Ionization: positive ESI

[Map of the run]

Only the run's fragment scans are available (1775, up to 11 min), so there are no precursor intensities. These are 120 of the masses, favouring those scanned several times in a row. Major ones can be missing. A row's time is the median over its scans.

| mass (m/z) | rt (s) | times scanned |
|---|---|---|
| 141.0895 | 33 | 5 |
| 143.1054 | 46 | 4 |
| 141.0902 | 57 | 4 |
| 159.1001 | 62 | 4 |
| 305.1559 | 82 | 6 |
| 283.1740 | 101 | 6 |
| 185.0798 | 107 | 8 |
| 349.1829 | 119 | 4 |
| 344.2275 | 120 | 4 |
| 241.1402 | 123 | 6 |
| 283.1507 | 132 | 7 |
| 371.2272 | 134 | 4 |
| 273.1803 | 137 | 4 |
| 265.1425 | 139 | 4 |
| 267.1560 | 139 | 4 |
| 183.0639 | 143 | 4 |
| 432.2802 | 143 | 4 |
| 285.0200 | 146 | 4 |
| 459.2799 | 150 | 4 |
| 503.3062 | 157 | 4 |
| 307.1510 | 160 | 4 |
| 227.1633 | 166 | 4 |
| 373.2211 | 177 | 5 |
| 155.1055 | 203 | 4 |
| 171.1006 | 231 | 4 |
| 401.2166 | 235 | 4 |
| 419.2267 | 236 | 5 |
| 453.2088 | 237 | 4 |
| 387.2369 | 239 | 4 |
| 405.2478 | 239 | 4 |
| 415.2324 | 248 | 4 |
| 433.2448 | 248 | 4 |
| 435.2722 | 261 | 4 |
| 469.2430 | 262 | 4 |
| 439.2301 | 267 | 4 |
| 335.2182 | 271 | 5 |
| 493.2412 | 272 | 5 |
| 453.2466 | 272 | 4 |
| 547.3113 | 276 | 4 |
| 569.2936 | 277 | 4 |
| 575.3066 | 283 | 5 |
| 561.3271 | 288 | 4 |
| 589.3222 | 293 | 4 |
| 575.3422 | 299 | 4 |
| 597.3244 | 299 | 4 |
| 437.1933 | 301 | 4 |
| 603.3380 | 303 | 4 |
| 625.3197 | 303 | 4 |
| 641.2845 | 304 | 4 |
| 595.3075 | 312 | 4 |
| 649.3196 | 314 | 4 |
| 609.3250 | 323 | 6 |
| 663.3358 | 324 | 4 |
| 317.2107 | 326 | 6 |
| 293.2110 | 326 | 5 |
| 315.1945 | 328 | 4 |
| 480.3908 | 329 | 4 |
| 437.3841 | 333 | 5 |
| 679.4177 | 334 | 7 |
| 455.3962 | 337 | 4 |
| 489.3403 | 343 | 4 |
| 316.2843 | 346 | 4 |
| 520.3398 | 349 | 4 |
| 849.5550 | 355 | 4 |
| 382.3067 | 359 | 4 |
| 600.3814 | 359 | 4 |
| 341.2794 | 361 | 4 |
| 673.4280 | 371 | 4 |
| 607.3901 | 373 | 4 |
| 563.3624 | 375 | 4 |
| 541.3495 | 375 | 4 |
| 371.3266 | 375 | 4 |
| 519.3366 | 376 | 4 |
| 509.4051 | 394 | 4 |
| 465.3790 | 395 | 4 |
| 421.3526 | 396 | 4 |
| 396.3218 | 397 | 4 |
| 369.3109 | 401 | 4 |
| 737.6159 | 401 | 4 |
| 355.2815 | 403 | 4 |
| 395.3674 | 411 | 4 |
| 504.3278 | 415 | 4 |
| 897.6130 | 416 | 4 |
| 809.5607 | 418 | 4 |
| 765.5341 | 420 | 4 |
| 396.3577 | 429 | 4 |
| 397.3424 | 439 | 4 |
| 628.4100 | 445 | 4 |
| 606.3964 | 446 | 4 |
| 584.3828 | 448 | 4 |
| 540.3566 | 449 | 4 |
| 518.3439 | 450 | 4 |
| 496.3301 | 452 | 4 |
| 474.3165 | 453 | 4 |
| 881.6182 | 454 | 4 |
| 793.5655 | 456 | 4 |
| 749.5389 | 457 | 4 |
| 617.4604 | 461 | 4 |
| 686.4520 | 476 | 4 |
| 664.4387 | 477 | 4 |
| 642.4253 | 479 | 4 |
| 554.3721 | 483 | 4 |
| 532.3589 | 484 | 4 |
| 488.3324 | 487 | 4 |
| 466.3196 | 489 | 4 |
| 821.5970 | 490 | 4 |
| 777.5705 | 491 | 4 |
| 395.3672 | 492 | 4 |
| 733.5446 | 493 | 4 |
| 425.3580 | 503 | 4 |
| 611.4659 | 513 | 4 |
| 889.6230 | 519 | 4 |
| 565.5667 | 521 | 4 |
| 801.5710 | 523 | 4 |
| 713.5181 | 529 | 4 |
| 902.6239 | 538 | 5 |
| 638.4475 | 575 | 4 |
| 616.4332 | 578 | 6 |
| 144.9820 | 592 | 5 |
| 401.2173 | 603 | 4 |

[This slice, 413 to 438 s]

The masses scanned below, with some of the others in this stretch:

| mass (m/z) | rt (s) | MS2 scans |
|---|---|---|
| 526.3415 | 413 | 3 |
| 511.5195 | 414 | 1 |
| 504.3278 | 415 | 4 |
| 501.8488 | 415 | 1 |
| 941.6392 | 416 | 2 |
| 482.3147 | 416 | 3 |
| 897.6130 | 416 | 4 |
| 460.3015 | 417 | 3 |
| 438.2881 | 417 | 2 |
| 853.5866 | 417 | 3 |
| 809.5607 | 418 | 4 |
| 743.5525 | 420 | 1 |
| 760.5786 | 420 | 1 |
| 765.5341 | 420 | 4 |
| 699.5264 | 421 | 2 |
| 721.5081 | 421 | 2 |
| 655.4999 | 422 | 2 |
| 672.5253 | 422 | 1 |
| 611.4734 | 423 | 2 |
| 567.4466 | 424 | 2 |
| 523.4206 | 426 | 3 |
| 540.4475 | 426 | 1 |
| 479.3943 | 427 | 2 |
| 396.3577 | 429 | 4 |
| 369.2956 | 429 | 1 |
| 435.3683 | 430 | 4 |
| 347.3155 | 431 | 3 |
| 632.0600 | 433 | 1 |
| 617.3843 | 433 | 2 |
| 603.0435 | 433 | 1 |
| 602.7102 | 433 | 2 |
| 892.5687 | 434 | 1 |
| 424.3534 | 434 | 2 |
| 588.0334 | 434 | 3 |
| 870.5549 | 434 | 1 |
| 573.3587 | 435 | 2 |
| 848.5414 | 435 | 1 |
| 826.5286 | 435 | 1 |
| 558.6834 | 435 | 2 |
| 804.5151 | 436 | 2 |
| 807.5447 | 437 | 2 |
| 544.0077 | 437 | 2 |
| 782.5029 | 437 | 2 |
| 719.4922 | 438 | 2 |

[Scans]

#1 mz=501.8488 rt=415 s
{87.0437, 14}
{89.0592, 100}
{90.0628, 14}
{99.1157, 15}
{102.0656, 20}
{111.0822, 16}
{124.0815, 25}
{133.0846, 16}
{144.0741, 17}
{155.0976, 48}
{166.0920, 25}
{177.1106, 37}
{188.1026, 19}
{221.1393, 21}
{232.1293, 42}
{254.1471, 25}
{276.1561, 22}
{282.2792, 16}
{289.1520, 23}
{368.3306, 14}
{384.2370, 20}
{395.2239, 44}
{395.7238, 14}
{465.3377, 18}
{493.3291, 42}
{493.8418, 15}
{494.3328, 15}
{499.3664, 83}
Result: Small ions: 102.0656 C3H8N3O+, 99.1157 C7H15+, 89.0592 C4H9O2+, 87.0437 C4H7O2+.

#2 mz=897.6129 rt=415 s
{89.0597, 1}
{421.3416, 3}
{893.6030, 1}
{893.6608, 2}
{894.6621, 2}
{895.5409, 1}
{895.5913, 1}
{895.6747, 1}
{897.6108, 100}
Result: Best ion formula, uncertain: C44H90NaO16+. Another ion of the same compound would help confirm this.

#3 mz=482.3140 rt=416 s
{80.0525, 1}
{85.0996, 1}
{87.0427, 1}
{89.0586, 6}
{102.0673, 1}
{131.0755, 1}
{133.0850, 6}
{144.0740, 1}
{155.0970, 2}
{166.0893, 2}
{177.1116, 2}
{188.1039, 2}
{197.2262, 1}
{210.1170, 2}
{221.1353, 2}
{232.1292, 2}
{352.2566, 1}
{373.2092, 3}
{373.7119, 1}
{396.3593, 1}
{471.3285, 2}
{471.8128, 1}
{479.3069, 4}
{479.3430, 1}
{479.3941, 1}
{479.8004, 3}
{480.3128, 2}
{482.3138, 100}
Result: Small ions: 89.0586 C4H9O2+.

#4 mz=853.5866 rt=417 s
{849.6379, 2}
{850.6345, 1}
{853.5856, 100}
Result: Best ion formula, uncertain: C42H86NaO15+. Another ion of the same compound would help confirm this.

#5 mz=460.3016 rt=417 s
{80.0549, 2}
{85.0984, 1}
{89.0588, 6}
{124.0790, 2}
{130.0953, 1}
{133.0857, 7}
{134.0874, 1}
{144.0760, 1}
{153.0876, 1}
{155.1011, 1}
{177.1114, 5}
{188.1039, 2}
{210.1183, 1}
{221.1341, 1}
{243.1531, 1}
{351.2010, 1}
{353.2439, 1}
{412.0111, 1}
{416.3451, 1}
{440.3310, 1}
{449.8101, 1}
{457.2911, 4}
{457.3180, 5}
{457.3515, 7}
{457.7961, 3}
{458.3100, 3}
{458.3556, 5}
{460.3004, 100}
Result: Small ions: 144.0760 C5H10N3O2+, 133.0857 C6H13O3+, 89.0588 C4H9O2+.

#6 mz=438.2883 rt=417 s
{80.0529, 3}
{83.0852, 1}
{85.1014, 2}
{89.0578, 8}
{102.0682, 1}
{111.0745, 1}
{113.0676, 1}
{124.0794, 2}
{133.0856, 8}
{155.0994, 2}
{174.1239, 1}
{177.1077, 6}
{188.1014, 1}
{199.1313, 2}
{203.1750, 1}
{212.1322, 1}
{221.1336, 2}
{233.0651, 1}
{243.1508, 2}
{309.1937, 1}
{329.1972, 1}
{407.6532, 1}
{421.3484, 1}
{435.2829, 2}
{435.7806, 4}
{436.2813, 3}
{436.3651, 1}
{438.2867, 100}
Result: Small ions: 133.0856 C6H13O3+, 85.1014 C6H13+, 83.0852 C6H11+.

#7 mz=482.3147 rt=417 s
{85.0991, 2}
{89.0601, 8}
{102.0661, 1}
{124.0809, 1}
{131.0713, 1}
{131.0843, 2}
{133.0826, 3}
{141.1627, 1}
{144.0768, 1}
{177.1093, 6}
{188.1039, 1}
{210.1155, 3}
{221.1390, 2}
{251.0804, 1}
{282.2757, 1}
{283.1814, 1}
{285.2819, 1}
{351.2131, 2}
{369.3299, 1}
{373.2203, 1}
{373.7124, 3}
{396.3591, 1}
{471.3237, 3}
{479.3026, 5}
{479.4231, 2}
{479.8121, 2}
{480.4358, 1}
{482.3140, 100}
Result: Small ions: 141.1627 C10H21+, 131.0843 C10H11+.

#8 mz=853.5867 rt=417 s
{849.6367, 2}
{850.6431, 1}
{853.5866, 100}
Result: Best ion formula, uncertain: C42H86NaO15+. Another ion of the same compound would help confirm this.

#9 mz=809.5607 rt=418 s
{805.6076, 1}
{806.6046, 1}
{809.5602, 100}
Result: Best ion formula, uncertain: C40H82NaO14+. Another ion of the same compound would help confirm this.

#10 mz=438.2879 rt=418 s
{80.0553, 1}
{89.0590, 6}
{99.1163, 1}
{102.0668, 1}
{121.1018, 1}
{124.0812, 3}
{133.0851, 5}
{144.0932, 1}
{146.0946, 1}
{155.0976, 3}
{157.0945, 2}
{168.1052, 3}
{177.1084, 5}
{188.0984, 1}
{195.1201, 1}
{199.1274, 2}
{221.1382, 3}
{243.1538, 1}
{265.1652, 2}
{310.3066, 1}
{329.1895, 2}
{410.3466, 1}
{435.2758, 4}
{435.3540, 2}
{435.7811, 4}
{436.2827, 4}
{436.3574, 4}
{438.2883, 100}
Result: Small ions: 133.0851 C6H13O3+, 99.1163 C7H15+, 89.0590 C4H9O2+.

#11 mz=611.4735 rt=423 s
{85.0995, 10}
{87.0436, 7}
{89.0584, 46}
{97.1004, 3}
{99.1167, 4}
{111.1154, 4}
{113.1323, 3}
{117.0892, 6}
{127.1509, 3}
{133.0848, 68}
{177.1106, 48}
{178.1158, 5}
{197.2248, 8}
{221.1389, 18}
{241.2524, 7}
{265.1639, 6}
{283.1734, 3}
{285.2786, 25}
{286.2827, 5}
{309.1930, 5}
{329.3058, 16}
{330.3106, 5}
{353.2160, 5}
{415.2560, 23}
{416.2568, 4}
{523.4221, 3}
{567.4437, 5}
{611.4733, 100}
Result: [M+H]+ of C32H66O10; probably CCCCCCCCCCCCCCOCCOCCOCCOCCOCCOCCOCCOCCOCCO or a near isomer. (p = 0.72).
Annotated peaks:
- 87.0436: C4H7O2+
- 89.0584: C4H9O2+
- 97.1004: C7H13+
- 99.1167: C7H15+
- 111.1154: C8H15+
- 113.1323: C8H17+
- 133.0848: C6H13O3+
- 197.2248: C14H29+
- 241.2524: C16H33O+
- 265.1639: C12H25O6+
- 283.1734: C12H27O7+
- 285.2786: C18H37O2+
- 353.2160: C16H33O8+
- 567.4437: C30H63O9+ (C2H4O lost)
- 611.4733: precursor

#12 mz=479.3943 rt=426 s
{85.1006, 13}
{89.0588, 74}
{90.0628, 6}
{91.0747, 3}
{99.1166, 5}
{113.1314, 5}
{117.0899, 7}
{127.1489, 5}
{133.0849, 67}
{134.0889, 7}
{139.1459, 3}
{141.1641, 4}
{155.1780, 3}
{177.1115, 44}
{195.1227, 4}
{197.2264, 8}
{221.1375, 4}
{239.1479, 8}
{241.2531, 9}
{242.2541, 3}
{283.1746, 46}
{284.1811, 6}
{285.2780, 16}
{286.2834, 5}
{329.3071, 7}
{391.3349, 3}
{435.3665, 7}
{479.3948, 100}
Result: Candidate ion formulas, none certain: C26H55O7+ 0.77. Top candidate: [M+H]+ of C26H54O7. Assuming C26H55O7+: assigned ions: 435.3665 C24H51O6+, 285.2780 C18H37O2+, 283.1746 C12H27O7+, 239.1479 C10H23O6+, 195.1227 C8H19O5+, 117.0899 C6H13O2+, 113.1314 C8H17+, 99.1166 C7H15+, 85.1006 C6H13+.

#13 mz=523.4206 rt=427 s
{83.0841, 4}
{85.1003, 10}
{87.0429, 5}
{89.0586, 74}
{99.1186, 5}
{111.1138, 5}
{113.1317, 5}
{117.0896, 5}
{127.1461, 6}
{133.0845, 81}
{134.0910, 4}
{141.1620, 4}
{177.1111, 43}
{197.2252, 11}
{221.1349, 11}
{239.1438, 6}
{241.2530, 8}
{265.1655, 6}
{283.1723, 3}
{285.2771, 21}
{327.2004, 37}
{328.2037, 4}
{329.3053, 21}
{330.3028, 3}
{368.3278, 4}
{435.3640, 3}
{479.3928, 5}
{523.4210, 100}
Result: Candidate ion formulas, none certain: C28H59O8+ 0.70. Top candidate: [M+H]+ of C28H58O8. Assuming C28H59O8+: fragment formulas: 479.3928 C26H55O7+, 327.2004 C14H31O8+, 285.2771 C18H37O2+, 197.2252 C14H29+, 117.0896 C6H13O2+, 113.1317 C8H17+, 87.0429 C4H7O2+, 85.1003 C6H13+, 83.0841 C6H11+.

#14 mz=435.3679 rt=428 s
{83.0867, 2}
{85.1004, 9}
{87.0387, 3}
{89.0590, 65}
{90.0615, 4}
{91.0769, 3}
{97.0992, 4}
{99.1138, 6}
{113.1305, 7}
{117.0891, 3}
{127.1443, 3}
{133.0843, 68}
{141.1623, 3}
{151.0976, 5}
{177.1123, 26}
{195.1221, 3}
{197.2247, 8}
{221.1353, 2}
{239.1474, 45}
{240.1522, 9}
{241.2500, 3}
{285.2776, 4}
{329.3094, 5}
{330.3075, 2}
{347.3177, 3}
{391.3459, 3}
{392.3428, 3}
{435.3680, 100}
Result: Ion C24H51O6+, likely [M+H]+ of C24H50O6; structure open. This scan alone may not settle the call. (p = 0.81).
Annotated peaks:
- 85.1004: C6H13+
- 141.1623: C10H21+
- 195.1221: C8H19O5+
- 197.2247: C14H29+
- 239.1474: C10H23O6+ (C14H28 lost)
- 285.2776: C18H37O2+ (C6H14O4 lost)
- 435.3680: precursor
Chance of each structure for C24H50O6 [M+H]+:
- CCCCCCCCCCCCCCOCCOCCOCCOCCOCCO, p=31%
- CCCCCCCCOCCOCCOCCOCCOCCOCCCCCC, p=14%
- other, p=55%

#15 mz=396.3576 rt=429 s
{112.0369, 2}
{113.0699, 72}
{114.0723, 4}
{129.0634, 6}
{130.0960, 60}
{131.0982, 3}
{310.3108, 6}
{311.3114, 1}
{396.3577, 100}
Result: Best ion formula, uncertain: C23H46N3O2+. This scan alone may not settle the call. (p = 0.79).
Annotated peaks:
- 113.0699: C5H9N2O+
- 130.0960: C5H12N3O+
- 396.3577: precursor

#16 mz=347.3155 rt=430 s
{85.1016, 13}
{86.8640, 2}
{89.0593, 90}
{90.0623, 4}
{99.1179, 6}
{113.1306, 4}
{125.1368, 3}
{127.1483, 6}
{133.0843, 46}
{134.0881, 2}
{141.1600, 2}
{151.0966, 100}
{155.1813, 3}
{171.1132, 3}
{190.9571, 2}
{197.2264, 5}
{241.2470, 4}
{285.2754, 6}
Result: Ion C20H43O4+, likely [M+H]+ of C20H42O4; structure open. This scan alone may not settle the call. (p = 0.88).
Annotated peaks:
- 85.1016: C6H13+
- 127.1483: C9H19+
- 151.0966: C6H15O4+ (C14H28 lost)
- 197.2264: C14H29+ (C6H14O4 lost)
Chance of each structure for C20H42O4 [M+H]+:
- 2-[2-(2-tetradecoxyethoxy)ethoxy]ethanol, CCCCCCCCCCCCCCOCCOCCOCCO, p=35%
- 2-[2-(2-tetradecan-5-yloxyethoxy)ethoxy]ethanol, CCCCCCCCCC(CCCC)OCCOCCOCCO, p=3%
- other, p=62%

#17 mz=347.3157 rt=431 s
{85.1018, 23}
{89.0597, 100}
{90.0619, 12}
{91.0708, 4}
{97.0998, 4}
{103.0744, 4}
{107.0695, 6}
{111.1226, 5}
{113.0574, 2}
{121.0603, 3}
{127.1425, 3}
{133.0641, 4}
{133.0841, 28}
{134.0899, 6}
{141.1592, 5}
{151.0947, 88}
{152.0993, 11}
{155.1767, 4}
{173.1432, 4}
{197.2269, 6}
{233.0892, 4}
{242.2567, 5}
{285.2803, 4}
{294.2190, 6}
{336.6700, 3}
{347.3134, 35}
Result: The ion is C20H43O4+. This scan alone may not settle the call.

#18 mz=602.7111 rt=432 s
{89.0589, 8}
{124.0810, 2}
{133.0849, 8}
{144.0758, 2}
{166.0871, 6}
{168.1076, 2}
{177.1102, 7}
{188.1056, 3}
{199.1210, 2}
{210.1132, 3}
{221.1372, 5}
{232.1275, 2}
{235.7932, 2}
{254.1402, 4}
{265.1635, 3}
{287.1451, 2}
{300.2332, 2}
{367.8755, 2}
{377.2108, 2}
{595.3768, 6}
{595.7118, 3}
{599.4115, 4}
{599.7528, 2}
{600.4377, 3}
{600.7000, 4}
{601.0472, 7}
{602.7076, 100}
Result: Small ions: 144.0758 C5H10N3O2+, 89.0589 C4H9O2+.

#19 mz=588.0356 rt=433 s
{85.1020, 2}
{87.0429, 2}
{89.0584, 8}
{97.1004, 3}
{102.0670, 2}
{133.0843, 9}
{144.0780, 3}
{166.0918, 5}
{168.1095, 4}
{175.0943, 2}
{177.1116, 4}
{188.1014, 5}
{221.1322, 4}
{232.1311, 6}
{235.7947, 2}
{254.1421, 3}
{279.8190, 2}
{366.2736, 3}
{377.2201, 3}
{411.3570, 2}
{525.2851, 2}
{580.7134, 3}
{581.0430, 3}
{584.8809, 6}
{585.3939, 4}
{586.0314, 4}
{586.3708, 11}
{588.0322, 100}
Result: Small ions: 97.1004 C7H13+, 87.0429 C4H7O2+.

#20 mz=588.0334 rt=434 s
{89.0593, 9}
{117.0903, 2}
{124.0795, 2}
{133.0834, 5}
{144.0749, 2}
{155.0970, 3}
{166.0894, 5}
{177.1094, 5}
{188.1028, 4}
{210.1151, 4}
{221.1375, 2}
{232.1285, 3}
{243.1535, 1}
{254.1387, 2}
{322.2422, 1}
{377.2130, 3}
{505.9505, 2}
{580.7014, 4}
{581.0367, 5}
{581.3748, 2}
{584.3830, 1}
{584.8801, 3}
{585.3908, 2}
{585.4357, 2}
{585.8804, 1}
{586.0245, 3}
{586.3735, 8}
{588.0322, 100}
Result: Small ions: 117.0903 C6H13O2+, 89.0593 C4H9O2+.

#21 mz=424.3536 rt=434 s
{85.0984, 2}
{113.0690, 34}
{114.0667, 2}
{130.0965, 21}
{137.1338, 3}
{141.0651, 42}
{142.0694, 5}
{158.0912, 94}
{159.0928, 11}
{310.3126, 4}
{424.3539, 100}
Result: Small ions: 158.0912 C6H12N3O2+, 141.0651 C6H9N2O2+, 130.0965 C5H12N3O+.

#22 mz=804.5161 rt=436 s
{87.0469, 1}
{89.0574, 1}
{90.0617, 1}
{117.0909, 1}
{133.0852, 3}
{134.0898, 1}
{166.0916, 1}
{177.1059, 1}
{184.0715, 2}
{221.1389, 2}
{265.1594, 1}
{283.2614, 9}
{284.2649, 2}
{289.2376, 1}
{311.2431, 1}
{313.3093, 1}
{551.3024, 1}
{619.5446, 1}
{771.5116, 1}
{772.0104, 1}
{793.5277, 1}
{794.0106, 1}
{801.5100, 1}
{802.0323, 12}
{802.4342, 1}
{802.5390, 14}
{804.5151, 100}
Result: Small ions: 133.0852 C6H13O3+, 117.0909 C6H13O2+.

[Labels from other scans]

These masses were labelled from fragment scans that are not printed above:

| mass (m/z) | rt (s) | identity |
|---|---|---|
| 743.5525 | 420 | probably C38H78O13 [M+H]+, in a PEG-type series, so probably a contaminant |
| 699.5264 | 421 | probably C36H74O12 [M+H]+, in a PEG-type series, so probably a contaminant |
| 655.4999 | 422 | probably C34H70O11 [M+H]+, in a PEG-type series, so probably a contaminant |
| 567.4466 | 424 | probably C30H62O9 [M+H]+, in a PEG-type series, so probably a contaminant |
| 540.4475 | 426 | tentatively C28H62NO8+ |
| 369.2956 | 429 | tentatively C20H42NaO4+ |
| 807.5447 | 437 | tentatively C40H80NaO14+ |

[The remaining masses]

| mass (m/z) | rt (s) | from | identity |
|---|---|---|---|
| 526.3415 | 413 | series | probably a PEG-type polymer or detergent, one of a series 44.026 Da apart in neutral mass |
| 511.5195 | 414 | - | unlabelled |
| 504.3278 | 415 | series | probably a PEG-type polymer or detergent, one of a series 44.026 Da apart in neutral mass |
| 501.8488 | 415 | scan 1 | unlabelled |
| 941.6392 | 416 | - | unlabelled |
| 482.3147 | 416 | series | probably a PEG-type polymer or detergent, one of a series 44.026 Da apart in neutral mass |
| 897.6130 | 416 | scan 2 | tentatively C44H90NaO16+ |
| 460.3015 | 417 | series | probably a PEG-type polymer or detergent, one of a series 44.026 Da apart in neutral mass |
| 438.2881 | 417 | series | probably a PEG-type polymer or detergent, one of a series 44.026 Da apart in neutral mass |
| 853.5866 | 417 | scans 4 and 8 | tentatively C42H86NaO15+ |
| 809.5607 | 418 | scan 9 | tentatively C40H82NaO14+ |
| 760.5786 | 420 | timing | probably [M+NH4]+ of the molecule that gives 743.5525 (C38H78O13), in a PEG-type series, so probably a contaminant |
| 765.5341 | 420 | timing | probably [M+Na]+ of the molecule that gives 743.5525 (C38H78O13), in a PEG-type series, so probably a contaminant |
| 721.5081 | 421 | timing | probably [M+Na]+ of the molecule that gives 699.5264 (C36H74O12), in a PEG-type series, so probably a contaminant |
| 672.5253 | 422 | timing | probably [M+NH4]+ of the molecule that gives 655.4999 (C34H70O11), in a PEG-type series, so probably a contaminant |
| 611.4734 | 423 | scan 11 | likely CCCCCCCCCCCCCCOCCOCCOCCOCCOCCOCCOCCOCCOCCO or an isomer, C32H66O10 [M+H]+, usually a lab contaminant |
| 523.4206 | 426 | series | probably a PEG-type polymer or detergent, one of a series 44.026 Da apart in neutral mass |
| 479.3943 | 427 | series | probably a PEG-type polymer or detergent, one of a series 44.026 Da apart in neutral mass |
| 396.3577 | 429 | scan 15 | tentatively C23H46N3O2+ |
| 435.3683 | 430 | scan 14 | probably C24H50O6 [M+H]+, in a PEG-type series, so probably a contaminant |
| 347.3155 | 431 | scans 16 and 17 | probably C20H42O4 [M+H]+ |
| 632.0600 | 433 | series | probably a PEG-type polymer or detergent, one of a series 44.026 Da apart in neutral mass |
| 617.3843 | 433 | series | probably a PEG-type polymer or detergent, one of a series 44.026 Da apart in neutral mass |
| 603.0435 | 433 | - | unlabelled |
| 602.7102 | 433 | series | probably a PEG-type polymer or detergent, one of a series 44.026 Da apart in neutral mass |
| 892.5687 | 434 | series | probably a PEG-type polymer or detergent, one of a series 44.026 Da apart in neutral mass |
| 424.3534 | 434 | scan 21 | unlabelled |
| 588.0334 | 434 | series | probably a PEG-type polymer or detergent, one of a series 44.026 Da apart in neutral mass |
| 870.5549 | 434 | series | probably a PEG-type polymer or detergent, one of a series 44.026 Da apart in neutral mass |
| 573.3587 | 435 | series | probably a PEG-type polymer or detergent, one of a series 44.026 Da apart in neutral mass |
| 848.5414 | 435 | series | probably a PEG-type polymer or detergent, one of a series 44.026 Da apart in neutral mass |
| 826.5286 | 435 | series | probably a PEG-type polymer or detergent, one of a series 44.026 Da apart in neutral mass |
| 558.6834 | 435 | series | probably a PEG-type polymer or detergent, one of a series 44.026 Da apart in neutral mass |
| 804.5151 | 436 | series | probably a PEG-type polymer or detergent, one of a series 44.026 Da apart in neutral mass |
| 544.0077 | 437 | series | probably a PEG-type polymer or detergent, one of a series 44.026 Da apart in neutral mass |
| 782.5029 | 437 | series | probably a PEG-type polymer or detergent, one of a series 44.026 Da apart in neutral mass |
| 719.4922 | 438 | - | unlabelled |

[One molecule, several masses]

- At 420 s, 3 masses probably come from one molecule, C38H78O13, in a PEG-type series, so probably a contaminant: 743.5525 [M+H]+, 765.5341 [M+Na]+ and 760.5786 [M+NH4]+.
- At 421 s, 2 masses probably come from one molecule, C36H74O12, in a PEG-type series, so probably a contaminant: 699.5264 [M+H]+ and 721.5081 [M+Na]+.
- At 422 s, 2 masses probably come from one molecule, C34H70O11, in a PEG-type series, so probably a contaminant: 655.4999 [M+H]+ and 672.5253 [M+NH4]+.